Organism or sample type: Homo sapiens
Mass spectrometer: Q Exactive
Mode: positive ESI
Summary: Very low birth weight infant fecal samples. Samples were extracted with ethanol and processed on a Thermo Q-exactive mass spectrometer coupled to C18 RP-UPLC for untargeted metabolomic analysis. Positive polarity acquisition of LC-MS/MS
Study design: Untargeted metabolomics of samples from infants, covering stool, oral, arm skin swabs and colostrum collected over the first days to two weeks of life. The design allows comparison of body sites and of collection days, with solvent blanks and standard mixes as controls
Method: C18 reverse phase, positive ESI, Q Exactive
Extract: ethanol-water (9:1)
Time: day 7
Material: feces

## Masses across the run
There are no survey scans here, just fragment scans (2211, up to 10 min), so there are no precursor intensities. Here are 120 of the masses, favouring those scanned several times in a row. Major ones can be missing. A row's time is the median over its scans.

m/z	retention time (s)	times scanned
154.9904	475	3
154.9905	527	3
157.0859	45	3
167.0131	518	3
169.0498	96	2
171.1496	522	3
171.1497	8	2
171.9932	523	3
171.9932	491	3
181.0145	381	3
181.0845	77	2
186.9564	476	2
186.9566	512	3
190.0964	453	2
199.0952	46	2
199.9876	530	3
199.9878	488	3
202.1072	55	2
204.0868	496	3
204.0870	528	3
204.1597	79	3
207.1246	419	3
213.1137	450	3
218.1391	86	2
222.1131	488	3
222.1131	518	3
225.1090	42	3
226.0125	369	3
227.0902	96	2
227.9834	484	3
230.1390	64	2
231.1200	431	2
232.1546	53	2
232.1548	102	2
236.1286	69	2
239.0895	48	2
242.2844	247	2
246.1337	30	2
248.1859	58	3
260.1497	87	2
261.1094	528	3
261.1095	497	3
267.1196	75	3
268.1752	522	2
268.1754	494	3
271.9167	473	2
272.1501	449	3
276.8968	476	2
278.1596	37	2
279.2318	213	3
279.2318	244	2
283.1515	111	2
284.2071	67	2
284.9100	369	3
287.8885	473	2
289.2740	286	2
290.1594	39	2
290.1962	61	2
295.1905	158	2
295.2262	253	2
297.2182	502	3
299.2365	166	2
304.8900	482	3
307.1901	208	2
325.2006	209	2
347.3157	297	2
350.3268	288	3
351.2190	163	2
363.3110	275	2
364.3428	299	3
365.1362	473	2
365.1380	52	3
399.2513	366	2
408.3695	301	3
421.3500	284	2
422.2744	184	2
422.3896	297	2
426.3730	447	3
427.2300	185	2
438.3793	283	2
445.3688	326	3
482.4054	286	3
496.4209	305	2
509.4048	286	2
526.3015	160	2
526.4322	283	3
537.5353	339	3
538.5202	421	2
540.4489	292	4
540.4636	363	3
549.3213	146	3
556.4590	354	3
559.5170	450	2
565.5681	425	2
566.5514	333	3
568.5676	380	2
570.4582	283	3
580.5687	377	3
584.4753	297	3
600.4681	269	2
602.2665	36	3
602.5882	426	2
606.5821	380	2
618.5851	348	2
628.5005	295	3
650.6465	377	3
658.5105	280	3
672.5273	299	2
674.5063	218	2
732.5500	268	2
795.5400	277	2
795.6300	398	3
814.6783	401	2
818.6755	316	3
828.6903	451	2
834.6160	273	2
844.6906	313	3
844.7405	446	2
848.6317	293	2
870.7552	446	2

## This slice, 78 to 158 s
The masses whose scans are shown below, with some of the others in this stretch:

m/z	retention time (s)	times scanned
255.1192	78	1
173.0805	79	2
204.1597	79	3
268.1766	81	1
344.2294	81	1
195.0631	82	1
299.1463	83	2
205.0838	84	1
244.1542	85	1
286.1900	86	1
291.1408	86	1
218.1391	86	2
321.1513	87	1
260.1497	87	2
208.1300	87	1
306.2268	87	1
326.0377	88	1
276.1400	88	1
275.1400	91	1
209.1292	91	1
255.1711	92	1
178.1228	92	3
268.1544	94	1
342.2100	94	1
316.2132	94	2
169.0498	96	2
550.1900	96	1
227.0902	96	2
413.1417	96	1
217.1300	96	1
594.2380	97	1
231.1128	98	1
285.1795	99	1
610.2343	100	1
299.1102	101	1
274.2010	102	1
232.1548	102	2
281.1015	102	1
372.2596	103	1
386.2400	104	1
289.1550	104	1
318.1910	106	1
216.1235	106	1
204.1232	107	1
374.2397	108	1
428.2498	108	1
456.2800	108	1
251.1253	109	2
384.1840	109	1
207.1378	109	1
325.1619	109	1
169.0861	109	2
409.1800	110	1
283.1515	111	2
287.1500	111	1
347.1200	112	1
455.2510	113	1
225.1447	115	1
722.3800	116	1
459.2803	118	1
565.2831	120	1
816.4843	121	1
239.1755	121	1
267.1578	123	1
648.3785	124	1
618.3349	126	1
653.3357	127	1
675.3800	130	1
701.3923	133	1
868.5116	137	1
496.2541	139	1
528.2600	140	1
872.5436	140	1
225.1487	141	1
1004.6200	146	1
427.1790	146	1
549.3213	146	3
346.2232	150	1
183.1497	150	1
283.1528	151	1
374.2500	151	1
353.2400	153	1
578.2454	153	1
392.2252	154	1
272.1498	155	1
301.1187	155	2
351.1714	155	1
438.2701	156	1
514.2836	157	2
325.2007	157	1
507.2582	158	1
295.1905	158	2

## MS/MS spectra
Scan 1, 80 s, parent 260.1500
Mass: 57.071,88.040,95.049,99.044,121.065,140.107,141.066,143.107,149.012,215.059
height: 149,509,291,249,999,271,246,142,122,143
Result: Best ion formula, uncertain: C12H22NO5+. Confidence 0.55.
Peak formulas, by exact mass:
- 57.071 C4H9+
- 88.040 C3H6NO2+
- 95.049 C6H7O+
- 99.044 C5H7O2+
- 121.065 C8H9O+
- 140.107 C8H14NO+
- 143.107 C8H15O2+

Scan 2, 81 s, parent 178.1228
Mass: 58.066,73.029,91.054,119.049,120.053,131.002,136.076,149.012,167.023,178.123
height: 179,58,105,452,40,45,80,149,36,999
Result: Likely formula C11H16NO ([M]+, ion C11H16NO+). Confidence 0.81.
Possible structures for C11H16NO [M]+ (probability):
- trimethyl(phenacyl)azanium, C[N+](C)(C)CC(=O)c1ccccc1: 51%
- none of these: 49%
Peak formulas, by exact mass:
- 58.066 C3H8N+
- 91.054 C7H7+ (loss of C4H9NO)
- 119.049 C8H7O+ (loss of C3H9N)
- 136.076 C8H10NO+ (loss of C3H6)
- 178.123 precursor

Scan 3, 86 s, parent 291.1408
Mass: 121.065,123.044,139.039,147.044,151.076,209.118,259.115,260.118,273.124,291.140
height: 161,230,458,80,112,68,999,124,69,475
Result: Neutral losses: CH4O to 259.115. Low-mass fragments fit 121.065 C8H9O+.

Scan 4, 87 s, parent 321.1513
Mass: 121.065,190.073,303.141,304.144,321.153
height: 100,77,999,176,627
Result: Neutral losses: H2O to 303.141. Low-mass fragments fit 121.065 C8H9O+.

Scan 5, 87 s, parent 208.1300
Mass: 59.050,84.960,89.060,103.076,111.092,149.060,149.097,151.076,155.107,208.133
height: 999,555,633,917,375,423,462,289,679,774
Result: Low-mass fragments fit 155.107 C9H15O2+, 103.076 C5H11O2+, 89.060 C4H9O2+, 59.050 C3H7O+. Often a marker: 89.060 (polyethylene glycol unit); isomers are possible.

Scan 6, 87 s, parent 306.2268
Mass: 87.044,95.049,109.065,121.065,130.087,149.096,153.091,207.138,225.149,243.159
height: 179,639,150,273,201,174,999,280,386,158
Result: Best ion formula, uncertain: C15H32NO5+. Confidence 0.69.
Peak formulas, by exact mass:
- 87.044 C4H7O2+
- 95.049 C6H7O+
- 109.065 C7H9O+
- 121.065 C8H9O+
- 149.096 C10H13O+
- 153.091 C9H13O2+
- 207.138 C13H19O2+
- 225.149 C13H21O3+
- 243.159 C13H23O4+

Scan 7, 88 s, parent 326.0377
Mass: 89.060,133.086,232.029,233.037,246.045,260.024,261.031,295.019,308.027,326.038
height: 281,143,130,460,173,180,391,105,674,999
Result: [M+H]+ of C11H11N5O3S2, probably Urothion, CSc1c(C(O)CO)sc2nc3nc(N)[nH]c(=O)c3nc12. Confidence 0.74.
Possible structures for C11H11N5O3S2 [M+H]+ (probability):
- Urothion, CSc1c(C(O)CO)sc2nc3nc(N)[nH]c(=O)c3nc12: 74%
- none of these: 26%
Peak formulas, by exact mass:
- 232.029 C9H6N5OS+ (loss of C2H6O2S)
- 246.045 C10H8N5OS+ (loss of CH4O2S)
- 260.024 C10H6N5O2S+
- 261.031 C10H7N5O2S+•
- 295.019 C10H9N5O2S2+•
- 308.027 C11H10N5O2S2+ (loss of H2O)
- 326.038 precursor

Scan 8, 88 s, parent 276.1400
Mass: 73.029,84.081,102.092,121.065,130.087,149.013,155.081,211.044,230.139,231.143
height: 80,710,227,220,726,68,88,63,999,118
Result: Low-mass fragments fit 121.065 C8H9O+, 84.081 C5H10N+, 73.029 C3H5O2+. Often a marker: 84.081 (lysine or pipecolate immonium); isomers are possible.

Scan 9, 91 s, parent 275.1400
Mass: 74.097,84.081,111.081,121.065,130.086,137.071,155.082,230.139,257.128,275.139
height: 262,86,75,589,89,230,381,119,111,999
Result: Likely formula C15H18N2O3 ([M+H]+, ion C15H19N2O3+). A better scan would help confirm this. Confidence 0.73.
Peak formulas, by exact mass:
- 74.097 C4H12N+
- 84.081 C5H10N+
- 111.081 C7H11O+
- 121.065 C8H9O+
- 130.086 C6H12NO2+
- 137.071 C7H9N2O+
- 155.082 C7H11N2O2+
- 257.128 C15H17N2O2+ (loss of H2O)
- 275.139 precursor

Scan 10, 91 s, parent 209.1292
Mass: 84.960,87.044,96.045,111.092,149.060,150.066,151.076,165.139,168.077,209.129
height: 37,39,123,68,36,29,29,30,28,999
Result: Best ion formula, uncertain: C11H17N2O2+. Confidence 0.57.
Peak formulas, by exact mass:
- 87.044 C4H7O2+
- 96.045 C5H6NO+
- 111.092 C6H11N2+ (loss of C5H6O2)
- 149.060 C9H9O2+ (loss of C2H8N2)
- 151.076 C9H11O2+ (loss of C2H6N2)
- 165.139 C10H17N2+ (loss of CO2)
- 209.129 precursor

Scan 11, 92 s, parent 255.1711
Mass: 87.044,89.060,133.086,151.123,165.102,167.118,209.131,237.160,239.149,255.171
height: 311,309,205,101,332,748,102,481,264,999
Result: Best ion formula, uncertain: C13H23N2O3+. Confidence 0.59.
Peak formulas, by exact mass:
- 87.044 C4H7O2+
- 151.123 C9H15N2+
- 165.102 C9H13N2O+ (loss of C4H10O2)
- 167.118 C9H15N2O+ (loss of C4H8O2)
- 237.160 C13H21N2O2+ (loss of H2O)
- 255.171 precursor

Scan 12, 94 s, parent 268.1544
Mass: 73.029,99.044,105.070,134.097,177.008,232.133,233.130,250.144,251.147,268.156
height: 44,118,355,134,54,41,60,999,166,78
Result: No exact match. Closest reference: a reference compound, OCC(O)C(O)C(O)C(CO)NCCc1ccccc1 ([M+H]+ 286.1649), shifted by -18.0106 (-H2O). 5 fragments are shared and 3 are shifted. That gives C14H22NO4+. Treat the relationship as a lead only.
Peak formulas, by exact mass:
- 105.070 C8H9+
- 134.097 C9H12N+
- 232.133 C14H18NO2+ (loss of 2 H2O)
- 250.144 C14H20NO3+ (loss of H2O)
- 268.156 precursor

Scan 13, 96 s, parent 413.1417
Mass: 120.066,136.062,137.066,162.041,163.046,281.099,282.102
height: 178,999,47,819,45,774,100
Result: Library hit: N6-Threonylcarbamoyladenosine; C15H20N6O8; [M+H]+; CC(O)C(NC(=O)Nc1ncnc2c1ncn2C1OC(CO)C(O)C1O)C(=O)O.
Peak formulas, by exact mass:
- 120.066 C4H10NO3+ from *NC(C(=O)O)C(C)O
- 136.062 C5H6N5+ protonated adenine
- 162.041 C6H4N5O+
- 281.099 C10H13N6O4+ from *n1cnc2c(NC(=O)NC(C(=O)O)C(C)O)ncnc21

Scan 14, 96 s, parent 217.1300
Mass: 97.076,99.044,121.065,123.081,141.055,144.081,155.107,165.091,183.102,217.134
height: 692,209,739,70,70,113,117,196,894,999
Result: Low-mass fragments fit 121.065 C8H9O+, 97.076 C5H9N2+.

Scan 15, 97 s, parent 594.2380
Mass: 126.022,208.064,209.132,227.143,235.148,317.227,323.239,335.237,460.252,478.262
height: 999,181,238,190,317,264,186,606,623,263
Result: Ion formula C26H44NO10S2+; adduct and structure open. Confidence 0.99. Likely class: Steroids and steroid derivatives.
Possible structures (probability):
- CC(CCC(=O)NCCS(=O)(=O)O)C1CCC2C3C(O)C=C4CC(OS(=O)(=O)O)CCC4(C)C3CC(O)C12C as [M+H]+: 7%
- CC(CCC(=O)NCCS(=O)(=O)O)C1CCC2C3C(OS(=O)(=O)O)CC4CC(O)CCC4(CO)C3CC(O)C12C as [M+H-H2O]+ (in silico): 3%
- none of these: 90%
Peak formulas, by exact mass:
- 126.022 C2H8NO3S+
- 208.064 C7H14NO4S+
- 209.132 C16H17+
- 227.143 C16H19O+
- 235.148 C18H19+
- 317.227 C24H29+
- 323.239 C23H31O+
- 335.237 C24H31O+
- 460.252 C22H38NO9+

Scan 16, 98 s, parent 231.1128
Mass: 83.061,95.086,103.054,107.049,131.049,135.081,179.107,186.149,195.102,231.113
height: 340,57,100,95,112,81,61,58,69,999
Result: Likely formula C13H14N2O2 ([M+H]+, ion C13H15N2O2+). Confidence 0.95.
Possible structures for C13H14N2O2 [M+H]+ (probability):
- 2-(4-methylimidazol-1-yl)-3-phenylpropanoic acid, Cc1cn(C(Cc2ccccc2)C(=O)O)cn1: 13%
- 2-(2-methylimidazol-1-yl)-3-phenylpropanoic acid, Cc1nccn1C(Cc1ccccc1)C(=O)O: 7%
- 2-(5-methylimidazol-1-yl)-3-phenylpropanoic acid, Cc1cncn1C(Cc1ccccc1)C(=O)O: 5%
- none of these: 75%
Peak formulas, by exact mass:
- 83.061 C4H7N2+
- 95.086 C7H11+
- 103.054 C8H7+
- 107.049 C7H7O+
- 131.049 C9H7O+
- 135.081 C9H11O+ (loss of C4H4N2O)
- 231.113 precursor

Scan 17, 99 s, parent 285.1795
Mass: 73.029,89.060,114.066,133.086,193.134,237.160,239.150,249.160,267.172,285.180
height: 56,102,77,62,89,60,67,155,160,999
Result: Ranked ion formulas (unconfirmed): C14H25N2O4+, score 0.67. The first would be C14H24N2O4 as [M+H]+. Assuming C14H25N2O4+: assigned product ions: 267.172 C14H23N2O3+, 249.160 C14H21N2O2+, 237.160 C13H21N2O2+, 193.134 C11H17N2O+, 73.029 C3H5O2+.

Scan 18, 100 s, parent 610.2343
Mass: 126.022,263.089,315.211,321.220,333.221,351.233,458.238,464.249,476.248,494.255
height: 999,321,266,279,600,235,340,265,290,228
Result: Likely formula C26H43NO11S2 ([M+H]+, ion C26H44NO11S2+). Confidence 0.91.
Peak formulas, by exact mass:
- 126.022 C2H8NO3S+
- 263.089 C18H15S+
- 315.211 C24H27+
- 321.220 C23H29O+
- 333.221 C24H29O+
- 351.233 C24H31O2+
- 476.248 C22H38NO10+

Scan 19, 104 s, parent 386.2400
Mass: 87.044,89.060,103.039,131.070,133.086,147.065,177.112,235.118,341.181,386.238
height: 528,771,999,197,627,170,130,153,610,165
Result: Likely formula C16H32O9 ([M+NH4]+, ion C16H36NO9+). Confidence 0.97.
Possible structures for C16H32O9 [M+NH4]+ (probability):
- CCOC(=O)COCCOCCOCCOCCOCCOCCO: 14%
- none of these: 86%
Peak formulas, by exact mass:
- 87.044 C4H7O2+
- 89.060 C4H9O2+
- 103.039 C4H7O3+
- 131.070 C6H11O3+
- 133.086 C6H13O3+
- 147.065 C6H11O4+
- 177.112 C8H17O4+
- 341.181 C14H29O9+ (loss of C2H7N)
- 386.238 precursor

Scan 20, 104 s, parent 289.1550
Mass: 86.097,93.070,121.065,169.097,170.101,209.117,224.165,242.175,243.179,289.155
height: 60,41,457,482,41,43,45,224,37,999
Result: Best ion formula, uncertain: C16H21N2O3+. Confidence 0.68.
Peak formulas, by exact mass:
- 86.097 C5H12N+
- 93.070 C7H9+
- 121.065 C8H9O+
- 169.097 C8H13N2O2+
- 209.117 C12H17O3+ (loss of C4H4N2)
- 289.155 precursor

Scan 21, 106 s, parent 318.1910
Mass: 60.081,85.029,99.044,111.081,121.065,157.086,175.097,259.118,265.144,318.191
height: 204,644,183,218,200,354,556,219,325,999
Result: [M+H]+ of CAR 8:1;O2, C15H27NO6 (rule-based lipid annotation).
Peak formulas, by exact mass:
- 60.081 C3H10N+
- 85.029 C4H5O2+
- 99.044 C5H7O2+
- 111.081 C7H11O+
- 121.065 C8H9O+
- 157.086 C8H13O3+
- 175.097 C8H15O4+
- 259.118 C12H19O6+ (loss of C3H9N)
- 265.144 C15H21O4+ (loss of 2 H2O + NH3)
- 318.191 precursor

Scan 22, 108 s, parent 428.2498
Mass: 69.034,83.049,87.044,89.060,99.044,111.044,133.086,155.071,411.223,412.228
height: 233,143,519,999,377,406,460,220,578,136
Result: Likely formula C18H34O10 ([M+NH4]+, ion C18H38NO10+). Confidence 0.98.
Peak formulas, by exact mass:
- 69.034 C4H5O+
- 83.049 C5H7O+
- 87.044 C4H7O2+
- 89.060 C4H9O2+
- 99.044 C5H7O2+
- 111.044 C6H7O2+
- 133.086 C6H13O3+
- 155.071 C8H11O3+
- 411.223 C18H35O10+ (loss of NH3)

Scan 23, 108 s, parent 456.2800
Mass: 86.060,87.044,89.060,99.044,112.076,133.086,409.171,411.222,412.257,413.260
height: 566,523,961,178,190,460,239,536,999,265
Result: Best ion formula, uncertain: C20H42NO10+. This ion alone may not settle the call. Confidence 0.62.
Peak formulas, by exact mass:
- 86.060 C4H8NO+
- 87.044 C4H7O2+
- 89.060 C4H9O2+
- 99.044 C5H7O2+
- 112.076 C6H10NO+
- 133.086 C6H13O3+
- 411.222 C18H35O10+ (loss of C2H7N)
- 412.257 C18H38NO9+ (loss of C2H4O)

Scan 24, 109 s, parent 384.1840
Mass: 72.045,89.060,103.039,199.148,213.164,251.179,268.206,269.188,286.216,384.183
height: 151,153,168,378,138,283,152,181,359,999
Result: Best ion formula, uncertain: C19H30NO5S+. Confidence 0.67.
Possible structures for C19H29NO5S [M+H]+ (probability):
- CC12CCC3C(C(O)C=C4CC(OS(N)(=O)=O)CCC43C)C1CCC2=O: 26%
- none of these: 74%
Peak formulas, by exact mass:
- 72.045 C3H6NO+
- 103.039 C4H7O3+
- 199.148 C15H19+
- 213.164 C16H21+
- 286.216 C19H28NO+ (loss of H2O4S)
- 384.183 precursor

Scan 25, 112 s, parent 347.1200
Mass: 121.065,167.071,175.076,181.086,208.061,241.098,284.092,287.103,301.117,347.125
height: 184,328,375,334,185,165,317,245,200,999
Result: No annotation.

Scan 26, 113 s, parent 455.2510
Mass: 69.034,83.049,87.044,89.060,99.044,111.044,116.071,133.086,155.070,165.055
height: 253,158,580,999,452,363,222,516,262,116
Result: Low-mass fragments fit 133.086 C6H13O3+, 116.071 C5H10NO2+, 111.044 C6H7O2+, 99.044 C5H7O2+, 89.060 C4H9O2+, 87.044 C4H7O2+, 83.049 C5H7O+, 69.034 C4H5O+. Often a marker: 133.086 (polyethylene glycol unit), 89.060 (polyethylene glycol unit); isomers are possible. Ranked ion formulas (unconfirmed): C21H35N4O7+, score 0.10.

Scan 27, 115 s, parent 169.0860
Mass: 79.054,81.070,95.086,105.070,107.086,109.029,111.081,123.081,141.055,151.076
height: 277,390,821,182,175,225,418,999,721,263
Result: Ion formula C9H13O3+; adduct and structure open. A better scan would help confirm this. Confidence 0.98.
Peak formulas, by exact mass:
- 79.054 C6H7+ (loss of C3H6O3)
- 81.070 C6H9+ (loss of C3H4O3)
- 95.086 C7H11+ (loss of C2H2O3)
- 105.070 C8H9+ (loss of CH2O2 + H2O)
- 107.086 C8H11+ (loss of CH2O3)
- 109.029 C6H5O2+ (loss of C3H8O)
- 111.081 C7H11O+ (loss of C2H2O2)
- 123.081 C8H11O+ (loss of CH2O2)
- 141.055 C7H9O3+ (loss of C2H4)
- 151.076 C9H11O2+ (loss of H2O)

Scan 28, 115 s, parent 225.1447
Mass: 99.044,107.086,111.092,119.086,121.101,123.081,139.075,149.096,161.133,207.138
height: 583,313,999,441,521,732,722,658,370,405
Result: Ranked ion formulas (unconfirmed): C8H21N2O5+, score 0.29.

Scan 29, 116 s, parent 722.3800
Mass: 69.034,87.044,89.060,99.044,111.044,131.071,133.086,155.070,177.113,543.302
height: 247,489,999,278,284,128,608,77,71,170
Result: Ranked ion formulas (unconfirmed): C30H60NO18+, score 0.53. The first would be C30H56O18 as [M+NH4]+. Assuming C30H60NO18+: fragment formulas: 543.302 C24H47O13+, 177.113 C8H17O4+, 155.070 C8H11O3+, 133.086 C6H13O3+, 131.071 C6H11O3+, 111.044 C6H7O2+, 99.044 C5H7O2+, 89.060 C4H9O2+, 87.044 C4H7O2+, 69.034 C4H5O+.

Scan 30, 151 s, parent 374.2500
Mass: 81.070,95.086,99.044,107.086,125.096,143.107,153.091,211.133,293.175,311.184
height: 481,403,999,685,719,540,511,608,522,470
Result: Low-mass fragments fit 143.107 C8H15O2+, 125.096 C8H13O+, 107.086 C8H11+, 99.044 C5H7O2+, 95.086 C7H11+, 81.070 C6H9+.

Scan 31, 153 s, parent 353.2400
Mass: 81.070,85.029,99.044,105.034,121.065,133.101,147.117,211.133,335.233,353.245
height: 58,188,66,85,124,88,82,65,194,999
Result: Low-mass fragments fit 147.117 C11H15+, 133.101 C10H13+, 121.065 C8H9O+, 99.044 C5H7O2+, 85.029 C4H5O2+, 81.070 C6H9+.

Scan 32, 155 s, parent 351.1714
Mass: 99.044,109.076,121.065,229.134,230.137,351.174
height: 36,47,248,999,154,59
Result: Low-mass fragments fit 121.065 C8H9O+. Ranked ion formulas (unconfirmed): C21H23N2O3+, score 0.19.

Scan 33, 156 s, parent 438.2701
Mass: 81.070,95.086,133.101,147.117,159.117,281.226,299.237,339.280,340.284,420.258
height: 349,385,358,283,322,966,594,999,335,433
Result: Likely formula C24H39NO4S ([M+H]+, ion C24H40NO4S+). Confidence 0.97.
Peak formulas, by exact mass:
- 81.070 C6H9+
- 95.086 C7H11+
- 133.101 C10H13+
- 147.117 C11H15+
- 159.117 C12H15+
- 281.226 C21H29+
- 299.237 C21H31O+
- 420.258 C24H38NO3S+ (loss of H2O)

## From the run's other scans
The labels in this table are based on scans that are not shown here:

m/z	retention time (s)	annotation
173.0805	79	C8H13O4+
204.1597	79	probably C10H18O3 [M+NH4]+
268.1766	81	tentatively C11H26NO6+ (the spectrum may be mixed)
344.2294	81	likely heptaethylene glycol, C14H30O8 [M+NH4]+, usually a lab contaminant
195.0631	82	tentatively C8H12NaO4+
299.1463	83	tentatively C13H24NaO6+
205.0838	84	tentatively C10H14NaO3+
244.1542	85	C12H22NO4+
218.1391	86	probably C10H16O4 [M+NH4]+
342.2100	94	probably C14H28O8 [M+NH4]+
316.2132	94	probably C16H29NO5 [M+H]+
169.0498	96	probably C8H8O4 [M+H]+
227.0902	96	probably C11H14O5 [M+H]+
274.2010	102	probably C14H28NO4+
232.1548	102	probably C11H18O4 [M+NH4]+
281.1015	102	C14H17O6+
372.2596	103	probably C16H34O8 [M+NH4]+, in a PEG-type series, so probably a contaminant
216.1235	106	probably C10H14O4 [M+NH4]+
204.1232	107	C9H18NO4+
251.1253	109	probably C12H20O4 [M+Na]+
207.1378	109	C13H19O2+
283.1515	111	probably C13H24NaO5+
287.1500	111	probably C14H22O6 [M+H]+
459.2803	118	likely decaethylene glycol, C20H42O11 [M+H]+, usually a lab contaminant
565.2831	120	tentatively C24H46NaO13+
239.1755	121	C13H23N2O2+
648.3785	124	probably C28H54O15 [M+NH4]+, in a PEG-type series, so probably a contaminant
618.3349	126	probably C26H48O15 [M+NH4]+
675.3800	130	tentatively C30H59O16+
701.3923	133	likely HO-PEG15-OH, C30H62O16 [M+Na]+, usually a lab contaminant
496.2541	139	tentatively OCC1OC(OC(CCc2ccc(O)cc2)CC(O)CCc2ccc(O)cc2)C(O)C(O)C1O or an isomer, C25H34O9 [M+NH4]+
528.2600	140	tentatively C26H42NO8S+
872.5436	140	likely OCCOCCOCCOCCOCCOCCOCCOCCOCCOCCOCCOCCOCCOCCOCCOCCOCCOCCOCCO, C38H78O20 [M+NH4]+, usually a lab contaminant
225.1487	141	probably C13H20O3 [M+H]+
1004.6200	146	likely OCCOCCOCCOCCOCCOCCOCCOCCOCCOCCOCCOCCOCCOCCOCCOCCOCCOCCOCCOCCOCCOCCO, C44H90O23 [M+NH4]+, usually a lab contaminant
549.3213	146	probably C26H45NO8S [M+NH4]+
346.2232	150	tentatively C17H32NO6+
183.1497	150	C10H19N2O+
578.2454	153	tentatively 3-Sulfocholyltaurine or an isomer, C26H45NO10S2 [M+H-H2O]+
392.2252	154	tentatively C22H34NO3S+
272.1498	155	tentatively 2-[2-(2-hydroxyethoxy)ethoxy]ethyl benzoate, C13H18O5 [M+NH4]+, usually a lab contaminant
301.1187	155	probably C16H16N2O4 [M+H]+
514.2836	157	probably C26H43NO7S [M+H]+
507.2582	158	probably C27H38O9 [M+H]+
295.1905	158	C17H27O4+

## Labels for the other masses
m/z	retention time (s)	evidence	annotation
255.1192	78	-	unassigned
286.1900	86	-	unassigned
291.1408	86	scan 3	unassigned
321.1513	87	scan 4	unassigned
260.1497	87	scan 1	tentatively C12H22NO5+
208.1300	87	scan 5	unassigned
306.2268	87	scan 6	tentatively C15H32NO5+
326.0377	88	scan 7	likely Urothion, C11H11N5O3S2 [M+H]+
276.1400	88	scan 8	unassigned
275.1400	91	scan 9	probably C15H18N2O3 [M+H]+
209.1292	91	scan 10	tentatively C11H17N2O2+
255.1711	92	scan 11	tentatively C13H23N2O3+
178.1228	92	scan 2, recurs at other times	probably C11H16NO [M]+ (perhaps background, or a peak's tail)
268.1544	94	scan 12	C14H22NO4+
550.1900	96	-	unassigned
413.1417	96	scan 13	putatively N6-Threonylcarbamoyladenosine, C15H20N6O8 [M+H]+
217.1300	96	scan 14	unassigned
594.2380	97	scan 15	C26H44NO10S2+
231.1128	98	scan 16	probably C13H14N2O2 [M+H]+
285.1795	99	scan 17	unassigned
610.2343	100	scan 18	probably C26H43NO11S2 [M+H]+
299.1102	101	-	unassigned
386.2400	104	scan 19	probably C16H32O9 [M+NH4]+
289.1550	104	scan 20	tentatively C16H21N2O3+
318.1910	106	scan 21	CAR 8:1;O2, C15H27NO6 [M+H]+
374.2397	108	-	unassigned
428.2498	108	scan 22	probably C18H34O10 [M+NH4]+
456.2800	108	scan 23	tentatively C20H42NO10+, in a PEG-type series, so probably a contaminant
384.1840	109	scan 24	tentatively C19H30NO5S+
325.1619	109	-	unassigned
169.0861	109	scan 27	probably C9H13O3+
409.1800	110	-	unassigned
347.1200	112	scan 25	unassigned
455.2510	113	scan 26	unassigned
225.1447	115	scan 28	unassigned
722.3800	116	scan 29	unassigned
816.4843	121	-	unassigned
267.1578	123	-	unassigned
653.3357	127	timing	probably [M+Na]+ of the molecule that gives 648.3785 (C28H54O15), in a PEG-type series, so probably a contaminant
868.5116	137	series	likely an ethoxylated polymer, one of a series 44.026 Da apart in neutral mass
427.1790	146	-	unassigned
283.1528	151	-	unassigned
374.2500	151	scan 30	unassigned
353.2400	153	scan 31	unassigned
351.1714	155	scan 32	unassigned
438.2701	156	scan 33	probably C24H39NO4S [M+H]+
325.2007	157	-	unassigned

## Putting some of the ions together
- At 124 s, 2 masses probably come from one molecule, C28H54O15, in a PEG-type series, so probably a contaminant: 648.3785 [M+NH4]+ and 653.3357 [M+Na]+.